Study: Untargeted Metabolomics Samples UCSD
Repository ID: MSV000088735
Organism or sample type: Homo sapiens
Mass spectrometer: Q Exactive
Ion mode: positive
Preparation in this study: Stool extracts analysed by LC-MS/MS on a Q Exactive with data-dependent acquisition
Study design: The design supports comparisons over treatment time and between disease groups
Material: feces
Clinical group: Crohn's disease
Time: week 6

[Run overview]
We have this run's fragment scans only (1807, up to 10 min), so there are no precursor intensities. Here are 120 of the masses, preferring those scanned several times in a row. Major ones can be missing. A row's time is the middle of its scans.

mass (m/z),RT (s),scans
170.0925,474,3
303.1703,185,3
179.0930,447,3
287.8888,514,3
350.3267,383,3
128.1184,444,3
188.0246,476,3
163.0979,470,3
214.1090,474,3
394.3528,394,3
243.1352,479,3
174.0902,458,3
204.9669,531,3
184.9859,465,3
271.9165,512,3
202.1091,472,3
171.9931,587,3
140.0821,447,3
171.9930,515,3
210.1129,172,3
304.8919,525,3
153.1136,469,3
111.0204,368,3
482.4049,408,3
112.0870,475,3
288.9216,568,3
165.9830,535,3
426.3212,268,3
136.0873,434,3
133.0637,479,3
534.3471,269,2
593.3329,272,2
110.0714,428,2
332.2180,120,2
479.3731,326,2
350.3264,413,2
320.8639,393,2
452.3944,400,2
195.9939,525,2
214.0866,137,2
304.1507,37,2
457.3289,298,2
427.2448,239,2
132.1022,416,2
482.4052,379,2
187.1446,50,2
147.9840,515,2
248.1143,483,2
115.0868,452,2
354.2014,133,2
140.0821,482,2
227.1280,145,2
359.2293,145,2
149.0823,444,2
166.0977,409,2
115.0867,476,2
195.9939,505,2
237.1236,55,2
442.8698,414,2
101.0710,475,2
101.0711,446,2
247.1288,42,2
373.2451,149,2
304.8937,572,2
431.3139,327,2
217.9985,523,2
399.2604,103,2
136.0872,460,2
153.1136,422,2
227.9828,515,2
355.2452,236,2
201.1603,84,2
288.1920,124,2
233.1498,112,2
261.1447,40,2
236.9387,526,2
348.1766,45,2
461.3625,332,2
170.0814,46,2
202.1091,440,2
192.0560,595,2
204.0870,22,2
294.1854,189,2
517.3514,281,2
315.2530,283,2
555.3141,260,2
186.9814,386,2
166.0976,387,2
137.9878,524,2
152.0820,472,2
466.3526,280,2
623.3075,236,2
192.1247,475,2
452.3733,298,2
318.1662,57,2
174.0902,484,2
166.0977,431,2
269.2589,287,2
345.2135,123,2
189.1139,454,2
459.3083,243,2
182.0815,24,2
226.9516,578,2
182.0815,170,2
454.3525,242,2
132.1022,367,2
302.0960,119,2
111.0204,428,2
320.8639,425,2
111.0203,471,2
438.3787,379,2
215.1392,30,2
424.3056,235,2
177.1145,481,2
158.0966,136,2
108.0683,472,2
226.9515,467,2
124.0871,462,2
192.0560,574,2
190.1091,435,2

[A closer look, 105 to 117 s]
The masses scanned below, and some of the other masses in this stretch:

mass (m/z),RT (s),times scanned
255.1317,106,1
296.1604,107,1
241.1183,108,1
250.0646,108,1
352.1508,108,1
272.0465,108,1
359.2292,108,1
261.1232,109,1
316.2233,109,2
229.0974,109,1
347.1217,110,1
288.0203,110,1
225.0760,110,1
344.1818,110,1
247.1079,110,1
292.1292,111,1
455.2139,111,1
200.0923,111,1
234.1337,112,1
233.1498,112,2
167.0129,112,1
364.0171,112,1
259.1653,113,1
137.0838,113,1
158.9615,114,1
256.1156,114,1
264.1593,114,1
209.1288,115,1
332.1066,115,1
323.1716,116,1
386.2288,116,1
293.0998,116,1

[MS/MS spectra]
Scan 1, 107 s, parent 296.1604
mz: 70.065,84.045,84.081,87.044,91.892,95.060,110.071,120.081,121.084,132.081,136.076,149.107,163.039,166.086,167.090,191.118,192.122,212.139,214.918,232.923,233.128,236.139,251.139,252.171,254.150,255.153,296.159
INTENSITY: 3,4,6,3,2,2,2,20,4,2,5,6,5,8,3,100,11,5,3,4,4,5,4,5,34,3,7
Best ion formula, uncertain: C14H22N3O4+. Estimated probability 0.66.
Chance of each structure for C14H18N2O4 [M+NH4]+:
- 2-(2-acetamidopropanoylamino)-3-phenylpropanoic acid, CC(=O)NC(C)C(=O)NC(Cc1ccccc1)C(=O)O (0.15)
- other (0.85)
Annotated peaks:
- 296.159 = C14H22N3O4+ (precursor)
- 254.150 = C12H20N3O3+
- 252.171 = C13H22N3O2+
- 236.139 = C12H18N3O2+
- 233.128 = C13H17N2O2+
- 212.139 = C10H18N3O2+
- 191.118 = C11H15N2O+
- 166.086 = C9H12NO2+
- 163.039 = C9H7O3+
- 149.107 = C9H13N2+
- 136.076 = C8H10NO+
- 120.081 = C8H10N+
- 84.081 = C5H10N+
- 84.045 = C4H6NO+

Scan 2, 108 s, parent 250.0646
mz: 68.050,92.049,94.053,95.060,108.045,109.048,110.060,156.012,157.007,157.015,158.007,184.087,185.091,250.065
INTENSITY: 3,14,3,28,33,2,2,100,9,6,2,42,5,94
Putatively Sulfapyridine (C11H11N3O2S, [M+H]+): Nc1ccc(S(=O)(=O)Nc2ccccn2)cc1 A positional isomer or stereoisomer could give the same spectrum.
Annotated peaks:
- 250.065 = C11H12N3O2S+ (precursor)
- 184.087 = C11H10N3+
- 157.007 = C5H5N2O2S+ (*S(=O)(=O)Nc1ccccn1)
- 156.012 = C6H6NO2S+ (*S(=O)(=O)c1ccc(N)cc1)
- 108.045 = C6H6NO+
- 95.060 = C5H7N2+ (*Nc1ccccn1)
- 92.049 = C6H6N+ (*c1ccc(N)cc1)

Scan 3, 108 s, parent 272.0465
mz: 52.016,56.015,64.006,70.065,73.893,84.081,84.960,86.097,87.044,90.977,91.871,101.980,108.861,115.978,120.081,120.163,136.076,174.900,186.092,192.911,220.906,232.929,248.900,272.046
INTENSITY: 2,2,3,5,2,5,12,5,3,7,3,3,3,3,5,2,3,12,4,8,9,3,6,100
Comes out with scan 2, and together they fit one molecule, C11H11N3O2S, as [M+H]+ there and [M+Na]+ here. The ion is then C11H11N3NaO2S+.

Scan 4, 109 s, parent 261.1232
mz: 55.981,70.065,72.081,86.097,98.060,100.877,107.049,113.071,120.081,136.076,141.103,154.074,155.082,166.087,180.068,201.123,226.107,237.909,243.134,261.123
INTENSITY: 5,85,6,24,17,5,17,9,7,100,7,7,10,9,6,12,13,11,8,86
[M+H]+ of C14H16N2O3. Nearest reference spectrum cyclo(tyrosyl-prolyl), O=C1C(Cc2ccc(O)cc2)N=C(O)C2CCCN12; the fit is partial, so an isomer is as likely.
Annotated peaks:
- 261.123 = C14H17N2O3+ (precursor)
- 155.082 = C7H11N2O2+
- 136.076 = C8H10NO+
- 113.071 = C5H9N2O+
- 107.049 = C7H7O+
- 98.060 = C5H8NO+
- 70.065 = C4H8N+

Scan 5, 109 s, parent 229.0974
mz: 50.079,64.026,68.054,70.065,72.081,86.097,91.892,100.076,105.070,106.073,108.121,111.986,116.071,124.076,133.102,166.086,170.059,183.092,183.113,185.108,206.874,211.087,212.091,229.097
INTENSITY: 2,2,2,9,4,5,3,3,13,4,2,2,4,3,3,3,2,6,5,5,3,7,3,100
Composition C13H13N2O2+; not identified further. Estimated probability 0.99.
Annotated peaks:
- 229.097 = C13H13N2O2+ (precursor)
- 211.087 = C13H11N2O+
- 185.108 = C12H13N2+
- 183.092 = C12H11N2+
- 170.059 = C11H8NO+
- 133.102 = C10H13+
- 124.076 = C7H10NO+
- 105.070 = C8H9+
- 70.065 = C4H8N+

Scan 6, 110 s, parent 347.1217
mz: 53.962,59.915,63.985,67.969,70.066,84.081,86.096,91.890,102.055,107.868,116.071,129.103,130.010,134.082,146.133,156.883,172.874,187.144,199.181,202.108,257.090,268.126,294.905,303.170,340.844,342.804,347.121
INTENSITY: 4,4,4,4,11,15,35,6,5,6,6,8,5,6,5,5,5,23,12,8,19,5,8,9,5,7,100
By mass alone: 134.082 C5H12NO3+, 129.103 C6H13N2O+, 116.071 C5H10NO2+, 102.055 C4H8NO2+, 86.096 C5H12N+, 84.081 C5H10N+, 70.066 C4H8N+. Commonly read as 86.096 (leucine or isoleucine immonium), 84.081 (lysine or pipecolate immonium), 70.066 (proline immonium), though other structures fit. Candidate ion formulas, none certain: C12H24KN2O7+, score 0.15.

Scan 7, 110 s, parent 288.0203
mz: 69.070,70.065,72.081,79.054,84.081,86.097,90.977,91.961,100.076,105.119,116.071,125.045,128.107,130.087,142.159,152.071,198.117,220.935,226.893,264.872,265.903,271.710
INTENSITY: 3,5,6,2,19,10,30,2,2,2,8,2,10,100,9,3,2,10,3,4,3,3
Appears at about the same time as scan 2, and the two masses fit one molecule, C11H11N3O2S, as [M+H]+ there and [M+K]+ here. So this ion is probably C11H11KN3O2S+.

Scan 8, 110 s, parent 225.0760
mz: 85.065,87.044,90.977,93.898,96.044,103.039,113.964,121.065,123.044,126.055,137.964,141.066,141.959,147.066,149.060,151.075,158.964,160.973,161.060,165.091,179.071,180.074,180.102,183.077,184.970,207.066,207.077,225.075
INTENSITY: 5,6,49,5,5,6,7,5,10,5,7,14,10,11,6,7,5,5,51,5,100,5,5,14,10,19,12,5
C11H13O5+; most likely C11H12O5 as [M+H]+. No structure assigned. Estimated probability 0.75.
Annotated peaks:
- 225.075 = C11H13O5+ (precursor)
- 207.066 = C11H11O4+
- 179.071 = C10H11O3+
- 161.060 = C10H9O2+
- 151.075 = C9H11O2+
- 149.060 = C9H9O2+
- 123.044 = C7H7O2+
- 121.065 = C8H9O+
- 103.039 = C4H7O3+
- 87.044 = C4H7O2+
- 85.065 = C5H9O+

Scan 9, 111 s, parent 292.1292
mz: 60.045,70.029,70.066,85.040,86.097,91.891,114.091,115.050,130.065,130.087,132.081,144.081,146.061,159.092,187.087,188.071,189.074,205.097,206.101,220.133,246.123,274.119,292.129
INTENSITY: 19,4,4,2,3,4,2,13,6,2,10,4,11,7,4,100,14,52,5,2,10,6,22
[M+H]+ of C14H17N3O4; probably NC(CO)C(=O)NC(Cc1c[nH]c2ccccc12)C(=O)O or a near isomer. Estimated probability 0.72.
Annotated peaks:
- 292.129 = C14H18N3O4+ (precursor)
- 274.119 = C14H16N3O3+
- 246.123 = C13H16N3O2+
- 205.097 = C11H13N2O2+
- 188.071 = C11H10NO2+
- 187.087 = C11H11N2O+
- 159.092 = C10H11N2+
- 146.061 = C9H8NO+
- 132.081 = C9H10N+
- 130.065 = C9H8N+
- 115.050 = C4H7N2O2+
- 70.066 = C4H8N+
- 70.029 = C3H4NO+
- 60.045 = C2H6NO+

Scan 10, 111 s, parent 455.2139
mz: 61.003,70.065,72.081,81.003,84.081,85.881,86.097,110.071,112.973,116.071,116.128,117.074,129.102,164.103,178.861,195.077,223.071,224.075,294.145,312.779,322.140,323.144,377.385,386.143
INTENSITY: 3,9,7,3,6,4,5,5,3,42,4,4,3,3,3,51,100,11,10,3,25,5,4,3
Best ion formula, uncertain: C20H31N4O8+. Another ion of the same compound would help confirm this. Estimated probability 0.62.
Annotated peaks:
- 322.140 = C15H20N3O5+
- 294.145 = C14H20N3O4+
- 223.071 = C10H11N2O4+
- 195.077 = C9H11N2O3+
- 116.071 = C5H10NO2+
- 110.071 = C5H8N3+
- 86.097 = C5H12N+
- 84.081 = C5H10N+
- 72.081 = C4H10N+
- 70.065 = C4H8N+

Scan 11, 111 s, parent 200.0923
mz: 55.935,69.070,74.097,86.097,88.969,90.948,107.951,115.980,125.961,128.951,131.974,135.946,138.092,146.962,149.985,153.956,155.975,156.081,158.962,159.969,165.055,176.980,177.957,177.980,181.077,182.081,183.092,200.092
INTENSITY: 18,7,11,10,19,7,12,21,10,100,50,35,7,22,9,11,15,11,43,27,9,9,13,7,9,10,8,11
Best ion formula, uncertain: C9H14NO4+. The call may need more than this one scan. Some main peaks are unassigned, so the spectrum may be mixed.

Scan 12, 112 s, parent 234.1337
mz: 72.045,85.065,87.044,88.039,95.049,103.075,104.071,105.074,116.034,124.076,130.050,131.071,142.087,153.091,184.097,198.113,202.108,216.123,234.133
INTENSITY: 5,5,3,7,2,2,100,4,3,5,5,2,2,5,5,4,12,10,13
[M+H]+ of C10H19NO5; best candidate, uncertain: Methyl pantothenate, COC(=O)CCNC(=O)C(O)C(C)(C)CO. Estimated probability 0.65.
Chance of each structure for C10H19NO5 [M+H]+:
- Methyl pantothenate, COC(=O)CCNC(=O)C(O)C(C)(C)CO (0.65)
- other (0.35)
Annotated peaks:
- 234.133 = C10H20NO5+ (precursor)
- 216.123 = C10H18NO4+
- 202.108 = C9H16NO4+
- 198.113 = C10H16NO3+
- 184.097 = C9H14NO3+
- 153.091 = C9H13O2+
- 130.050 = C5H8NO3+
- 124.076 = C7H10NO+
- 104.071 = C4H10NO2+
- 88.039 = C3H6NO2+
- 85.065 = C5H9O+
- 72.045 = C3H6NO+

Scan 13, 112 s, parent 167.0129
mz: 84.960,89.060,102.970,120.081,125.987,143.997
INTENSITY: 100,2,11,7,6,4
Reads as inorganic or metal-containing ion. Estimated probability 0.80.

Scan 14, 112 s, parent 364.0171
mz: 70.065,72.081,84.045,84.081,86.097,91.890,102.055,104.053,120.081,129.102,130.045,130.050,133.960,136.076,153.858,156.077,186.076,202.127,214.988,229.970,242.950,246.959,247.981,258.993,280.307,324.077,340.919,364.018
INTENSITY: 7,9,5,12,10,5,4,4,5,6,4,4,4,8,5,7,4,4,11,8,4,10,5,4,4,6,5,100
By mass alone: 156.077 C6H10N3O2+, 136.076 C8H10NO+, 130.050 C5H8NO3+, 129.102 C6H13N2O+, 120.081 C8H10N+, 102.055 C4H8NO2+, 86.097 C5H12N+, 84.081 C5H10N+, 84.045 C4H6NO+, 72.081 C4H10N+, 70.065 C4H8N+. Commonly read as 136.076 (tyrosine immonium), 120.081 (phenylalanine immonium), 86.097 (leucine or isoleucine immonium), though other structures fit.

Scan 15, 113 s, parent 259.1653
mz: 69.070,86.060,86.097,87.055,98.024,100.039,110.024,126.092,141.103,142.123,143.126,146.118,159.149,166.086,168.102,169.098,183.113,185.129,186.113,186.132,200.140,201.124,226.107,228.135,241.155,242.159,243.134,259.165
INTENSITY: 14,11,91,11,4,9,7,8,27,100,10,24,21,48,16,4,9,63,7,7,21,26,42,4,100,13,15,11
C12H23N2O4+; most likely C12H22N2O4 as [M+H]+. No structure assigned. Estimated probability 0.97.
Chance of each structure for C12H22N2O4 [M+H]+:
- CCC(=O)NCCCCCNC(=O)CCC(=O)O (in silico) (0.18)
- other (0.82)
Annotated peaks:
- 259.165 = C12H23N2O4+ (precursor)
- 243.134 = C11H19N2O4+
- 241.155 = C12H21N2O3+
- 201.124 = C9H17N2O3+
- 186.113 = C9H16NO3+
- 185.129 = C9H17N2O2+
- 183.113 = C9H15N2O2+
- 169.098 = C8H13N2O2+
- 168.102 = C9H14NO2+
- 166.086 = C9H12NO2+
- 159.149 = C8H19N2O+
- 146.118 = C7H16NO2+
- 142.123 = C8H16NO+
- 141.103 = C7H13N2O+
- 126.092 = C7H12NO+
- 110.024 = C5H4NO2+
- 100.039 = C4H6NO2+
- 98.024 = C4H4NO2+
- 87.055 = C3H7N2O+
- 86.097 = C5H12N+
- 86.060 = C4H8NO+
- 69.070 = C5H9+

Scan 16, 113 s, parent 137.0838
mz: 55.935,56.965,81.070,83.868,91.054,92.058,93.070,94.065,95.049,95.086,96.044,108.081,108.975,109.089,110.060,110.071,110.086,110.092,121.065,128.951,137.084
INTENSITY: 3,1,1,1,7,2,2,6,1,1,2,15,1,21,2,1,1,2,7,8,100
Precursor loses CO to 109.089. By mass alone: 121.065 C8H9O+, 110.071 C5H8N3+, 110.060 C6H8NO+, 108.081 C7H10N+, 96.044 C5H6NO+, 95.086 C7H11+, 95.049 C6H7O+, 94.065 C6H8N+, 93.070 C7H9+, 91.054 C7H7+, 81.070 C6H9+. Commonly read as 91.054 (benzyl or tropylium), though other structures fit.

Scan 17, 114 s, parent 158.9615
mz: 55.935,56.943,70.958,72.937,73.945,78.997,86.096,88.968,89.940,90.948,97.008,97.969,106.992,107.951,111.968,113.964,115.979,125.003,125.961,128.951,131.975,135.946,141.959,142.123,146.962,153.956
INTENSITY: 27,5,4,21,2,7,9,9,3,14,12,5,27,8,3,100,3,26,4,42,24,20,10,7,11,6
Reads as salt cluster ion. Estimated probability 0.80.

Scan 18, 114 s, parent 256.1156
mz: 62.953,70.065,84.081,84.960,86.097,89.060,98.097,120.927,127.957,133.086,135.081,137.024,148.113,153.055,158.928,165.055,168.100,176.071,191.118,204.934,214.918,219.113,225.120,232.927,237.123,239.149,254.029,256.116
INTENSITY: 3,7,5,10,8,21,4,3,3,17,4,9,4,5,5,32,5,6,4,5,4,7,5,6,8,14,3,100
Comes out with scan 12, and the two masses fit one molecule, C10H19NO5, as [M+H]+ there and [M+Na]+ here. That would make the ion C10H19NNaO5+.
Annotated peaks:
- 256.116 = C10H19NNaO5+ (precursor)
- 168.100 = C7H15NNaO2+
- 165.055 = C9H9O3+
- 153.055 = C8H9O3+
- 137.024 = C7H5O3+
- 135.081 = C9H11O+
- 133.086 = C6H13O3+
- 98.097 = C6H12N+
- 89.060 = C4H9O2+
- 86.097 = C5H12N+
- 84.081 = C5H10N+
- 70.065 = C4H8N+

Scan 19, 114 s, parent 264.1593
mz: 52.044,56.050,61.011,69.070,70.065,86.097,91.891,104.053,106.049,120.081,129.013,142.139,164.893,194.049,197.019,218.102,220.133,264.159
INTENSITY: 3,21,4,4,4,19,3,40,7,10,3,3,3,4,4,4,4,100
Best ion formula, uncertain: C15H22NO3+. A better scan would help confirm this. Estimated probability 0.81.
Annotated peaks:
- 264.159 = C15H22NO3+ (precursor)
- 220.133 = C13H18NO2+
- 120.081 = C8H10N+
- 86.097 = C5H12N+
- 70.065 = C4H8N+
- 69.070 = C5H9+
- 56.050 = C3H6N+

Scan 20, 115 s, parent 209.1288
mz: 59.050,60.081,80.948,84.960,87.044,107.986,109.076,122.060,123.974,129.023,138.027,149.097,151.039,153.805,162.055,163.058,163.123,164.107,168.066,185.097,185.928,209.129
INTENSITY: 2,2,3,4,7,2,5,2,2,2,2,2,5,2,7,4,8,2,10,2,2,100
Composition C11H17N2O2+; not identified further. A better scan would help confirm this.

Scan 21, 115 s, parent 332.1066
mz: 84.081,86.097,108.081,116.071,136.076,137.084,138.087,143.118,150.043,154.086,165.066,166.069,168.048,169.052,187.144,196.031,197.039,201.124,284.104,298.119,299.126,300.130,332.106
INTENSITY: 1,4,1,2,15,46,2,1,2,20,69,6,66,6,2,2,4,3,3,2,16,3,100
C16H18N3O3S+; most likely C16H17N3O3S as [M+H]+. No structure assigned. Estimated probability 0.99.
Chance of each structure for C16H17N3O3S [M+H]+:
- COc1ccc2nc(SCc3[nH]cc(C)c(=O)c3C)[nH]c2c1O (in silico) (0.11)
- other (0.89)
Annotated peaks:
- 332.106 = C16H18N3O3S+ (precursor)
- 299.126 = C16H17N3O3+•
- 197.039 = C8H9N2O2S+
- 168.048 = C8H10NOS+
- 165.066 = C8H9N2O2+
- 154.086 = C8H12NO2+
- 137.084 = C8H11NO+•
- 136.076 = C8H10NO+
- 86.097 = C5H12N+

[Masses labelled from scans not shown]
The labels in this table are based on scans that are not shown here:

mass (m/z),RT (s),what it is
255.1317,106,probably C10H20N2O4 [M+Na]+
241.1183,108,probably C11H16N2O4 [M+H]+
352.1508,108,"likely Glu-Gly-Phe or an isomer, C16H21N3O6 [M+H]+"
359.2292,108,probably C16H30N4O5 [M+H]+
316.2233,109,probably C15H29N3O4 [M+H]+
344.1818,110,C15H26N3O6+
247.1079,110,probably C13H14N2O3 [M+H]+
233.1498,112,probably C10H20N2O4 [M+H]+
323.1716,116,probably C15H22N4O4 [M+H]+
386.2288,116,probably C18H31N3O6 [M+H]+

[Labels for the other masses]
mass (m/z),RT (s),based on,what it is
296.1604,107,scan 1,tentatively C14H22N3O4+
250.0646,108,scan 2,"putatively Sulfapyridine, C11H11N3O2S [M+H]+, often an added standard"
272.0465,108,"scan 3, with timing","probably [M+Na]+ of the molecule that gives 250.0646 (putatively Sulfapyridine), often an added standard"
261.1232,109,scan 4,"tentatively cyclo(tyrosyl-prolyl) or an isomer, C14H16N2O3 [M+H]+"
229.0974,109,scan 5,C13H13N2O2+
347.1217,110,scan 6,unassigned
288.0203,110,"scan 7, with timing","probably [M+K]+ of the molecule that gives 250.0646 (putatively Sulfapyridine), often an added standard"
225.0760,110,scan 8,probably C11H12O5 [M+H]+
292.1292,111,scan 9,"likely NC(CO)C(=O)NC(Cc1c[nH]c2ccccc12)C(=O)O or an isomer, C14H17N3O4 [M+H]+"
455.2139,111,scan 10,tentatively C20H31N4O8+
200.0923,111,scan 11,tentatively C9H14NO4+ (the spectrum may be mixed)
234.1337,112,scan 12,"tentatively Methyl pantothenate, C10H19NO5 [M+H]+"
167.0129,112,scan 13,probably an inorganic or metal-containing ion
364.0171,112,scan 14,unassigned
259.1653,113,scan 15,probably C12H22N2O4 [M+H]+
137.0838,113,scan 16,unassigned
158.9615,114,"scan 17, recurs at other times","probably a salt cluster ion (perhaps background, or a peak's tail)"
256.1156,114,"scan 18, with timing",probably [M+Na]+ of the molecule that gives 234.1337 (tentatively Methyl pantothenate)
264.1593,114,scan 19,tentatively C15H22NO3+
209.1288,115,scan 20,probably C11H17N2O2+
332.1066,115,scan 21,probably C16H17N3O3S [M+H]+
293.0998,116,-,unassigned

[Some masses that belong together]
- At 108 s, 3 masses probably come from one molecule, putatively Sulfapyridine (C11H11N3O2S), often an added standard: 250.0646 [M+H]+, 272.0465 [M+Na]+ and 288.0203 [M+K]+.
- At 112 s, 2 masses probably come from one molecule, tentatively Methyl pantothenate (C10H19NO5): 234.1337 [M+H]+ and 256.1156 [M+Na]+.